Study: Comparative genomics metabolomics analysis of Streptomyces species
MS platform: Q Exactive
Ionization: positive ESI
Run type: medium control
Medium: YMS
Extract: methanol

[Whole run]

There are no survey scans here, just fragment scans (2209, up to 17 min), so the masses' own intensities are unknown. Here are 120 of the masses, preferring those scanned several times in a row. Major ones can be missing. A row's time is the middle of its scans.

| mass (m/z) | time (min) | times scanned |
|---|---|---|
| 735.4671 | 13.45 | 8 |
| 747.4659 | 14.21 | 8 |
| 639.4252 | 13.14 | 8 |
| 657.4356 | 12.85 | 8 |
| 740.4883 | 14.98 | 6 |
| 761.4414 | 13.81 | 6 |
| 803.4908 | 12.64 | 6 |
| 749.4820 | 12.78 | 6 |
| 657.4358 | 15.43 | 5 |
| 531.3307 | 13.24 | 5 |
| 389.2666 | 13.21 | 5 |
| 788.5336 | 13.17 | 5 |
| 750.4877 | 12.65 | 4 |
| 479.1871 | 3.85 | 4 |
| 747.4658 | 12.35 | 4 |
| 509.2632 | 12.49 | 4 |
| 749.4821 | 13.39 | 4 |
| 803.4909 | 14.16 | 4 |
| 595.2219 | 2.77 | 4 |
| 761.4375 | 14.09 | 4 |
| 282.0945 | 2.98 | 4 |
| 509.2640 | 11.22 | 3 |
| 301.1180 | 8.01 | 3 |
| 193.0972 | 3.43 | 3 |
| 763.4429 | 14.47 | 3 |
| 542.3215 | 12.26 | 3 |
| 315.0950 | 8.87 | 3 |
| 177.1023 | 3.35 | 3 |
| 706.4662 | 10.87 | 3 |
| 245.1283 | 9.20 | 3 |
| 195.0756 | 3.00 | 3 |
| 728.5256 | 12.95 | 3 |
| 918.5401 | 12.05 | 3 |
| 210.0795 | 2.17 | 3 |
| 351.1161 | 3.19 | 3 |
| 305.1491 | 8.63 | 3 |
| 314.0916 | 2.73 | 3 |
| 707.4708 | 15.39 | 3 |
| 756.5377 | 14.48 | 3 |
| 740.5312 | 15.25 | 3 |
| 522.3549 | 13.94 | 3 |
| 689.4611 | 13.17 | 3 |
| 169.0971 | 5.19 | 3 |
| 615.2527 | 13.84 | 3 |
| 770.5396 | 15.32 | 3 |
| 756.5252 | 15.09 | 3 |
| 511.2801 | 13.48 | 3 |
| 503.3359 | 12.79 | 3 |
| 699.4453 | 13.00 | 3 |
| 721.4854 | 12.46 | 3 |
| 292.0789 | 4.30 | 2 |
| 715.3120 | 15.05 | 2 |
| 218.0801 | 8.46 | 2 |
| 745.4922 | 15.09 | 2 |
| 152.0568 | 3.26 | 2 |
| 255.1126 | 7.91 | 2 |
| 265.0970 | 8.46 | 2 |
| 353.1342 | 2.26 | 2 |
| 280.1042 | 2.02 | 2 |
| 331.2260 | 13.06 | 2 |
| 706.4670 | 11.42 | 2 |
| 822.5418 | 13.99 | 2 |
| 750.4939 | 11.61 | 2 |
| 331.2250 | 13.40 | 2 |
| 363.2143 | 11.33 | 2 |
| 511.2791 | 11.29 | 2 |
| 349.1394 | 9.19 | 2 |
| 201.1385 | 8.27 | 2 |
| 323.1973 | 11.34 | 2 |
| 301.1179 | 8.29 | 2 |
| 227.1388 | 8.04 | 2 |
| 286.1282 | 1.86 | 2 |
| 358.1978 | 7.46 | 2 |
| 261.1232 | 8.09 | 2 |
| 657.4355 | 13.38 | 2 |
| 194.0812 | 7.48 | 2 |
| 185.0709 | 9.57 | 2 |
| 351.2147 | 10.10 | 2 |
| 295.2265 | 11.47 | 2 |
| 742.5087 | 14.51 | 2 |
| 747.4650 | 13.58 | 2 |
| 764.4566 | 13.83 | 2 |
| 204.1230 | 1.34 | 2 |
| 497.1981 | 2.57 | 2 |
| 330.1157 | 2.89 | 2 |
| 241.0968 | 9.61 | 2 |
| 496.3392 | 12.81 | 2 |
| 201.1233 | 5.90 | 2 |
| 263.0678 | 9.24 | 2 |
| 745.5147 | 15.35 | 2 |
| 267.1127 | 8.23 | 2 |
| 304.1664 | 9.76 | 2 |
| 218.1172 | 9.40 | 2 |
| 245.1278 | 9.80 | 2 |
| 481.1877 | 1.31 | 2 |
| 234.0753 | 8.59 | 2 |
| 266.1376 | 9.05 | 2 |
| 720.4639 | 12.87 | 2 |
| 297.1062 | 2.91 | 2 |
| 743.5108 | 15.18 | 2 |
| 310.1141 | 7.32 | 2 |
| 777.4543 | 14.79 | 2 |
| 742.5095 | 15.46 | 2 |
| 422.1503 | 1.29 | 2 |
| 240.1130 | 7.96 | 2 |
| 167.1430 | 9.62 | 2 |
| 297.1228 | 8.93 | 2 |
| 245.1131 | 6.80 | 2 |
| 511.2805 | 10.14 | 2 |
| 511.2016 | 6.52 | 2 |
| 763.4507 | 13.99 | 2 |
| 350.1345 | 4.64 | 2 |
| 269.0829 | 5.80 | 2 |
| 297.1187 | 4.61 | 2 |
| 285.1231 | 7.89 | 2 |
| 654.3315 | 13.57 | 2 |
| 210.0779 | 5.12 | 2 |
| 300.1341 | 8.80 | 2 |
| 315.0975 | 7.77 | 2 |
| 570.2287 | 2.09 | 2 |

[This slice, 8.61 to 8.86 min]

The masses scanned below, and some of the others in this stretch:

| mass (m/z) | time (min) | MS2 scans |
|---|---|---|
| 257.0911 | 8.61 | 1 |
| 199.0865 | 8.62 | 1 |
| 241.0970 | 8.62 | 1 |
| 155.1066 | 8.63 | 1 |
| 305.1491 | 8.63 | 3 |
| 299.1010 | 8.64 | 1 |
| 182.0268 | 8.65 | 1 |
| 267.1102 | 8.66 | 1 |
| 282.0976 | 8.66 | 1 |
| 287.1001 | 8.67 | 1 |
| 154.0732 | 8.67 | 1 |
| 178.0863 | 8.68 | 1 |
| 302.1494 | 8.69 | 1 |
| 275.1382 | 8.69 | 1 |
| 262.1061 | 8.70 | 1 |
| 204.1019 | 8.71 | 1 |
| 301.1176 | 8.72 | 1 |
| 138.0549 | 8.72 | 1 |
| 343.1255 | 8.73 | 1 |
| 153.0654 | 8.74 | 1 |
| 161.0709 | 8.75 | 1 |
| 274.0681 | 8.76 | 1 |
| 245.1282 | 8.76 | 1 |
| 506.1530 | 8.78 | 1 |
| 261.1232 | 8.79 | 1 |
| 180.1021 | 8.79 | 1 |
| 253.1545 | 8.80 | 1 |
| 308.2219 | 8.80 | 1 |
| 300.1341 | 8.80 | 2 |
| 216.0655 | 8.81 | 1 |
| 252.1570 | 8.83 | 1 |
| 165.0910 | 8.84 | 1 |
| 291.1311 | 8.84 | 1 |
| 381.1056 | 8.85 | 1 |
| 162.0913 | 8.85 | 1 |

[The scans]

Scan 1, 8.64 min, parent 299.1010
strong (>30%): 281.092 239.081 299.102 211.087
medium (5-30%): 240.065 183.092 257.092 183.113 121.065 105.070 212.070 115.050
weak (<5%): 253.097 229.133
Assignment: Losses from the precursor: H2O to 281.092, C2H4O2 to 239.081. Low-mass fragments fit 121.065 C8H9O+, 115.050 C4H7N2O2+, 105.070 C8H9+. No confident formula. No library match.

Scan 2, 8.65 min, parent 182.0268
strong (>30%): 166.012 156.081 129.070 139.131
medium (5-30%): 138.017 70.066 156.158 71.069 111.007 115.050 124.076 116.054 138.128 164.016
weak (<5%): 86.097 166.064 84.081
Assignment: No confident formula. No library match.

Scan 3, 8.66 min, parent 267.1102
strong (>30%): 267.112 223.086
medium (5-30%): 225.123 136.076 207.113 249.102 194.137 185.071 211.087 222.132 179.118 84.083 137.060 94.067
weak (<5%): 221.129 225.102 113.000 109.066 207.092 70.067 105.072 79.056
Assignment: Low-mass fragments fit 137.060 C8H9O2+, 136.076 C8H10NO+. Often a marker: 136.076 (tyrosine immonium); isomers are possible. No confident formula. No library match.

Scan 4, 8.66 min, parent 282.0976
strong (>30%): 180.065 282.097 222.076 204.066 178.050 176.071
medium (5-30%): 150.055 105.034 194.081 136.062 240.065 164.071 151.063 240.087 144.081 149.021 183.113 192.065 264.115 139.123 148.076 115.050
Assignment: Ion C13H16NO6+, likely [M+H]+ of C13H15NO6; structure open. Likely class: Carboxylic acids and derivatives. A better scan would help confirm this.
Fragment ions:
  282.097 = C13H16NO6+ (precursor)
  240.087 = C11H14NO5+
  222.076 = C11H12NO4+
  204.066 = C11H10NO3+
  194.081 = C10H12NO3+
  192.065 = C10H10NO3+
  180.065 = C9H10NO3+
  178.050 = C9H8NO3+
  176.071 = C10H10NO2+
  164.071 = C9H10NO2+
  151.063 = C8H9NO2+•
  150.055 = C8H8NO2+
  148.076 = C9H10NO+
  144.081 = C10H10N+
  105.034 = C7H5O+
Structure candidates for C13H15NO6 [M+H]+, most likely first:
  26% O=C(O)CCC(=O)NC(Cc1ccc(O)cc1)C(=O)O
  74% other

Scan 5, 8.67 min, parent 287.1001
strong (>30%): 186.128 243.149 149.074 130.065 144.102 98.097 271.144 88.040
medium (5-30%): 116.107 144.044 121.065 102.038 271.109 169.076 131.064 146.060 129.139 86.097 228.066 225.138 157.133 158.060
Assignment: Ion formula probably C13H16N2NaO4+. This ion alone may not settle the call.

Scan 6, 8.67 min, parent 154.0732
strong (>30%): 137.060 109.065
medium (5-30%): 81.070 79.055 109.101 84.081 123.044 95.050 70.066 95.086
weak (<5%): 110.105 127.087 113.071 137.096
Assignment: Low-mass fragments fit 123.044 C7H7O2+, 109.065 C7H9O+, 95.050 C6H7O+, 84.081 C5H10N+, 81.070 C6H9+, 79.055 C6H7+. No confident formula. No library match.

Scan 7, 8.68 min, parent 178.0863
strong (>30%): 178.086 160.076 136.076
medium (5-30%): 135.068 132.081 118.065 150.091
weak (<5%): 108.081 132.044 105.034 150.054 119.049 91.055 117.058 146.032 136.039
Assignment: Composition C10H12NO2+; not identified further. A better scan would help confirm this.
Fragment ions:
  178.086 = C10H12NO2+ (precursor)
  160.076 = C10H10NO+
  150.091 = C9H12NO+
  136.076 = C8H10NO+
  136.039 = C7H6NO2+
  135.068 = C8H9NO+•
  132.081 = C9H10N+
  132.044 = C8H6NO+
  119.049 = C8H7O+
  118.065 = C8H8N+
  108.081 = C7H10N+
  105.034 = C7H5O+
  91.055 = C7H7+

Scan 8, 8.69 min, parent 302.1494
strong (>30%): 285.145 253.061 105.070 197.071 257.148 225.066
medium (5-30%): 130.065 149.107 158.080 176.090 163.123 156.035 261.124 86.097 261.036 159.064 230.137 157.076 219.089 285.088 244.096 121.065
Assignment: Ion C16H20N3O3+, likely [M+H]+ of C16H19N3O3; structure open. A better scan would help confirm this.
Fragment ions:
  261.124 = C14H17N2O3+
  225.066 = C13H9N2O2+
  219.089 = C12H13NO3+•
  197.071 = C12H9N2O+
  163.123 = C10H15N2+
  157.076 = C10H9N2+
  149.107 = C9H13N2+
  130.065 = C9H8N+
  121.065 = C8H9O+
  105.070 = C8H9+
  86.097 = C5H12N+
Structure candidates for C16H19N3O3 [M+H]+, most likely first:
  47% CC(C)C1NC(=O)C2CC3(O)c4ccccc4NC3N2C1=O
  53% other

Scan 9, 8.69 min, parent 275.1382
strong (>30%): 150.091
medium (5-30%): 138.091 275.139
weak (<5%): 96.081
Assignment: Ranked ion formulas (unconfirmed): C15H19N2O3+ 0.81. The first would be C15H18N2O3 as [M+H]+. If C15H19N2O3+: fragment formulas: 150.091 C9H12NO+, 138.091 C8H12NO+, 96.081 C6H10N+. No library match.

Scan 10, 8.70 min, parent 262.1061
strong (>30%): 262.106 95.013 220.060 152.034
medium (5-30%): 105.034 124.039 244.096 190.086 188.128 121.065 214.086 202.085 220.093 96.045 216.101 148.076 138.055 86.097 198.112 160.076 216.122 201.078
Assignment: Losses from the precursor: H2O to 244.096, C3H6 to 220.060, CH2O2 to 216.101, C2H4O2 to 202.085. Low-mass fragments fit 160.076 C10H10NO+, 152.034 C7H6NO3+, 148.076 C9H10NO+, 138.055 C7H8NO2+, 124.039 C6H6NO2+, 121.065 C8H9O+, 96.045 C5H6NO+, 95.013 C5H3O2+, 86.097 C5H12N+. No confident formula. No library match.

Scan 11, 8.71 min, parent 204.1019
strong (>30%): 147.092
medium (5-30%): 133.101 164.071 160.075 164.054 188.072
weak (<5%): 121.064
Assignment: Ion C12H14NO2+, likely [M+H]+ of C12H13NO2; structure open. Some main peaks are unassigned, so the spectrum may be mixed.

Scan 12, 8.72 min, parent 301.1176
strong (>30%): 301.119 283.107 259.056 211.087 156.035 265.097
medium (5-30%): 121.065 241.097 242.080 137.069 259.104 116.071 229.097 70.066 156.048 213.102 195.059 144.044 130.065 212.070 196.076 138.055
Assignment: Ion C16H17N2O4+, likely [M+H]+ of C16H16N2O4; structure open. A better scan would help confirm this.
Fragment ions:
  301.119 = C16H17N2O4+ (precursor)
  265.097 = C16H13N2O2+
  241.097 = C14H13N2O2+
  229.097 = C13H13N2O2+
  213.102 = C13H13N2O+
  212.070 = C13H10NO2+
  211.087 = C13H11N2O+
  196.076 = C13H10NO+
  144.044 = C9H6NO+
  138.055 = C7H8NO2+
  130.065 = C9H8N+
  121.065 = C8H9O+
  116.071 = C5H10NO2+
  70.066 = C4H8N+
Structure candidates for C16H16N2O4 [M+H]+, most likely first:
  13% C=CC1=C(C)C(=CC2=NC(=O)C(CCC(=O)O)=C2C)NC1=O
  87% other

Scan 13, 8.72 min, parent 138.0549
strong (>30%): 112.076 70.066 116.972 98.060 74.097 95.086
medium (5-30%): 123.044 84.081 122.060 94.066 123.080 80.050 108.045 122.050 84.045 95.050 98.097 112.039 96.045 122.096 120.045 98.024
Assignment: Composition C7H8NO2+; not identified further. Some main peaks are unassigned, so the spectrum may be mixed.

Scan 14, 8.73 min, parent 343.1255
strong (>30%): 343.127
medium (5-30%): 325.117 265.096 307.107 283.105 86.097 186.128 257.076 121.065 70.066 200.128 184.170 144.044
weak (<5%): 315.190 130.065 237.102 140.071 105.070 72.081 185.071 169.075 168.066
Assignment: Losses from the precursor: C2H4O2 to 283.105. Low-mass fragments fit 168.066 C8H10NO3+, 144.044 C9H6NO+, 140.071 C7H10NO2+, 130.065 C9H8N+, 121.065 C8H9O+, 105.070 C8H9+, 86.097 C5H12N+. Often a marker: 130.065 (indole methylene), 86.097 (leucine or isoleucine immonium); isomers are possible. No confident formula. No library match.

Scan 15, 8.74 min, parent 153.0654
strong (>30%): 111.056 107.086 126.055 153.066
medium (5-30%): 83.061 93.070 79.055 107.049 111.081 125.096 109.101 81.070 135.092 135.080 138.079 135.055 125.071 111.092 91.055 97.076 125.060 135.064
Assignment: Ion formula probably C7H9N2O2+.
Fragment ions:
  153.066 = C7H9N2O2+ (precursor)
  135.055 = C7H7N2O+
  126.055 = C6H8NO2+
  125.071 = C6H9N2O+
  111.056 = C5H7N2O+
  97.076 = C5H9N2+
  83.061 = C4H7N2+
  81.070 = C6H9+
  79.055 = C6H7+

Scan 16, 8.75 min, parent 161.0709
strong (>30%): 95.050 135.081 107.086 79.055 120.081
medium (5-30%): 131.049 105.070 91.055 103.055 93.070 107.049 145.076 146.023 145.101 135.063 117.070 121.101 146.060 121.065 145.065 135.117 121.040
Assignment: Ion formula probably C9H9N2O+.
Fragment ions:
  121.065 = C8H9O+
  121.040 = C6H5N2O+
  107.049 = C7H7O+
  105.070 = C8H9+
  103.055 = C8H7+
  95.050 = C6H7O+
  93.070 = C7H9+
  91.055 = C7H7+
  79.055 = C6H7+
Structure candidates for C9H12N2O3 [M+H-2H2O]+, most likely first:
  21% Ethallobarbital, C=CCC1(CC)C(=O)NC(=O)NC1=O
  79% other

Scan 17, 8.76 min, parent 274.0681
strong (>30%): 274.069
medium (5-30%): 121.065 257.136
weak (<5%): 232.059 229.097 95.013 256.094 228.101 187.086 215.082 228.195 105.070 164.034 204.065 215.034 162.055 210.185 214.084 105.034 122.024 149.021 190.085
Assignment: Low-mass fragments fit 164.034 C8H6NO3+, 121.065 C8H9O+, 105.070 C8H9+, 95.013 C5H3O2+. No confident formula. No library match.

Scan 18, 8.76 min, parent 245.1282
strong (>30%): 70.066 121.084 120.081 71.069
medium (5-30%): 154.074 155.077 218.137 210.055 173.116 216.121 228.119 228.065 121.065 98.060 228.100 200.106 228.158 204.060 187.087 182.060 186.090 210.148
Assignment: Likely cyclo(L-Phe-D-Pro), O=C1NC(Cc2ccccc2)C(=O)N2CCCC12 or a close isomer (C14H16N2O2, [M+H]+). Some main peaks are unassigned, so the spectrum may be mixed.

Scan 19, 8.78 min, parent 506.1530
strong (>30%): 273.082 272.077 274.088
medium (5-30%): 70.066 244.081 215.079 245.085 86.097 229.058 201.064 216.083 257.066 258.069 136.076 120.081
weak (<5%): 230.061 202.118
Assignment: Low-mass fragments fit 136.076 C8H10NO+, 120.081 C8H10N+, 86.097 C5H12N+. No confident formula. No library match.

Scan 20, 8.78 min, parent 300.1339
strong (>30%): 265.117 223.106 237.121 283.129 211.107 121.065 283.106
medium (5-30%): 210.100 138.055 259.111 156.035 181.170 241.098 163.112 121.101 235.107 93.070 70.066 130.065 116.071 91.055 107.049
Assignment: Composition C16H18N3O3+; not identified further. A better scan would help confirm this.

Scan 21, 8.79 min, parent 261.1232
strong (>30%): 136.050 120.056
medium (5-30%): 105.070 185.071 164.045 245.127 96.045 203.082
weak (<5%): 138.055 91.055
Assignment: Composition C14H17N2O3+; not identified further. A better scan would help confirm this.

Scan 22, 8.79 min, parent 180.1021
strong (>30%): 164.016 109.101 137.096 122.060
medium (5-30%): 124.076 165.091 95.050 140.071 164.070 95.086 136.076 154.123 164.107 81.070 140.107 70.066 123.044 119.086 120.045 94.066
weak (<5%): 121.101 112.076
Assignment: Ion C10H14NO2+, likely [M+H]+ of C10H13NO2; structure open.
Fragment ions:
  164.070 = C9H10NO2+
  140.071 = C7H10NO2+
  137.096 = C9H13O+
  136.076 = C8H10NO+
  124.076 = C7H10NO+
  123.044 = C7H7O2+
  122.060 = C7H8NO+
  121.101 = C9H13+
  120.045 = C7H6NO+
  119.086 = C9H11+
  112.076 = C6H10NO+
  109.101 = C8H13+
  95.086 = C7H11+
  95.050 = C6H7O+
  94.066 = C6H8N+
  81.070 = C6H9+
  70.066 = C4H8N+

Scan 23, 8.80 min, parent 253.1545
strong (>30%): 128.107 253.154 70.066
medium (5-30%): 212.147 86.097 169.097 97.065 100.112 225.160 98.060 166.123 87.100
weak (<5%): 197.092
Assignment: Ion formula probably C13H21N2O3+.
Fragment ions:
  253.154 = C13H21N2O3+ (precursor)
  225.160 = C12H21N2O2+
  197.092 = C9H13N2O3+
  169.097 = C8H13N2O2+
  166.123 = C10H16NO+
  128.107 = C7H14NO+
  100.112 = C6H14N+
  98.060 = C5H8NO+
  97.065 = C6H9O+
  86.097 = C5H12N+
  70.066 = C4H8N+

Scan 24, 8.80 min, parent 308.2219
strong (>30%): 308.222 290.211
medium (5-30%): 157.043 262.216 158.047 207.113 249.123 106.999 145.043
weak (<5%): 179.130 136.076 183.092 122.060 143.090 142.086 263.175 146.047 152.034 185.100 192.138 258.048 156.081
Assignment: Ion C18H30NO3+, likely [M+H]+ of C18H29NO3; structure open.
Fragment ions:
  308.222 = C18H30NO3+ (precursor)
  290.211 = C18H28NO2+
  262.216 = C17H28NO+
  192.138 = C12H18NO+
  179.130 = C11H17NO+•
  156.081 = C11H10N+
  152.034 = C7H6NO3+
  142.086 = C7H12NO2+
  136.076 = C8H10NO+
  122.060 = C7H8NO+
Structure candidates for C18H29NO3 [M+H]+, most likely first:
  29% O=C(O)CC1(CN2CC3(CCCCC3)CC2=O)CCCCC1
  3% 1-hydroxy-12-(5-hydroxy-6-methylpyridin-2-yl)dodecan-6-one, Cc1nc(CCCCCCC(=O)CCCCCO)ccc1O
  68% other

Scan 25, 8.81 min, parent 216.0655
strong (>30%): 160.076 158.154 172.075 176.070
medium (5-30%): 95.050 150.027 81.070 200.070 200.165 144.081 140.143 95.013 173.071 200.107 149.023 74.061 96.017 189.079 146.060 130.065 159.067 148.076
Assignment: Ion C12H10NO3+, likely [M+H]+ of C12H9NO3; structure open.

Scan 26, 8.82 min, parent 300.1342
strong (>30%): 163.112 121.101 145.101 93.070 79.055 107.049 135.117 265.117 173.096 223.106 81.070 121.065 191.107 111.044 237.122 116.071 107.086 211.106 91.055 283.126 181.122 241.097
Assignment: Ion C16H18N3O3+, likely [M+H]+ of C16H17N3O3; structure open. A better scan would help confirm this.
Fragment ions:
  241.097 = C14H13N2O2+
  191.107 = C12H15O2+
  173.096 = C12H13O+
  163.112 = C11H15O+
  145.101 = C11H13+
  135.117 = C10H15+
  121.101 = C9H13+
  121.065 = C8H9O+
  116.071 = C5H10NO2+
  111.044 = C6H7O2+
  107.086 = C8H11+
  107.049 = C7H7O+
  93.070 = C7H9+
  91.055 = C7H7+
  81.070 = C6H9+
  79.055 = C6H7+

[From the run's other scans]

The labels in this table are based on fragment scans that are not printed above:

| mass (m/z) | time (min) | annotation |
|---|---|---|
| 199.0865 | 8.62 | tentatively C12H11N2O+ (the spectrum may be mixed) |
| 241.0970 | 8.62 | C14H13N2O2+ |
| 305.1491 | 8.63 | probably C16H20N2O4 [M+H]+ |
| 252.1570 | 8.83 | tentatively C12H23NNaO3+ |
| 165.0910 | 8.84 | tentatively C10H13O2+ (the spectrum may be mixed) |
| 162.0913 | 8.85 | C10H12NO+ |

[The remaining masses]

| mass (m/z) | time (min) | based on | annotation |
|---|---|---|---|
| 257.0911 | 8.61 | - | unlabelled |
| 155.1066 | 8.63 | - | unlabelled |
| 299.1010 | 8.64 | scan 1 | unlabelled |
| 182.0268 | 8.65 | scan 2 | unlabelled |
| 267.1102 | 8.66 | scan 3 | unlabelled |
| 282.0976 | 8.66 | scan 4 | probably C13H15NO6 [M+H]+ |
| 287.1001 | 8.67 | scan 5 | tentatively C13H16N2NaO4+ |
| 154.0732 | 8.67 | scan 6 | unlabelled |
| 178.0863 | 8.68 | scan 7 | probably C10H12NO2+ |
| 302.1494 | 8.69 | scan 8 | probably C16H19N3O3 [M+H]+ |
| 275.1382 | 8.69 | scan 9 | unlabelled |
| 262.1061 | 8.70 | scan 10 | unlabelled |
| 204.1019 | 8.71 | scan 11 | probably C12H13NO2 [M+H]+ (the spectrum may be mixed) |
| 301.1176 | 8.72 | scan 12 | probably C16H16N2O4 [M+H]+ |
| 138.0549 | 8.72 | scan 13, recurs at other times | probably C7H8NO2+ (the spectrum may be mixed) (perhaps background, or a peak's tail) |
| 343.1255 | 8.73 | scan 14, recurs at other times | unlabelled (perhaps background, or a peak's tail) |
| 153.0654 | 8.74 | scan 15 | tentatively C7H9N2O2+ |
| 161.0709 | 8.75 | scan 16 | tentatively C9H9N2O+ |
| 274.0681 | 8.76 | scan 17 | unlabelled |
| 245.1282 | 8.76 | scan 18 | likely cyclo(L-Phe-D-Pro) or an isomer, C14H16N2O2 [M+H]+ (the spectrum may be mixed) |
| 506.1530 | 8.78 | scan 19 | unlabelled |
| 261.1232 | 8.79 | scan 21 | probably C14H17N2O3+ |
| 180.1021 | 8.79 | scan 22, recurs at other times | probably C10H13NO2 [M+H]+ (perhaps background, or a peak's tail) |
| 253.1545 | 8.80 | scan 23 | tentatively C13H21N2O3+ |
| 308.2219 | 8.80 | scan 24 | probably C18H29NO3 [M+H]+ |
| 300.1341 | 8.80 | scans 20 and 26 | probably C16H17N3O3 [M+H]+ |
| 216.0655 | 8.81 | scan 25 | probably C12H9NO3 [M+H]+ |
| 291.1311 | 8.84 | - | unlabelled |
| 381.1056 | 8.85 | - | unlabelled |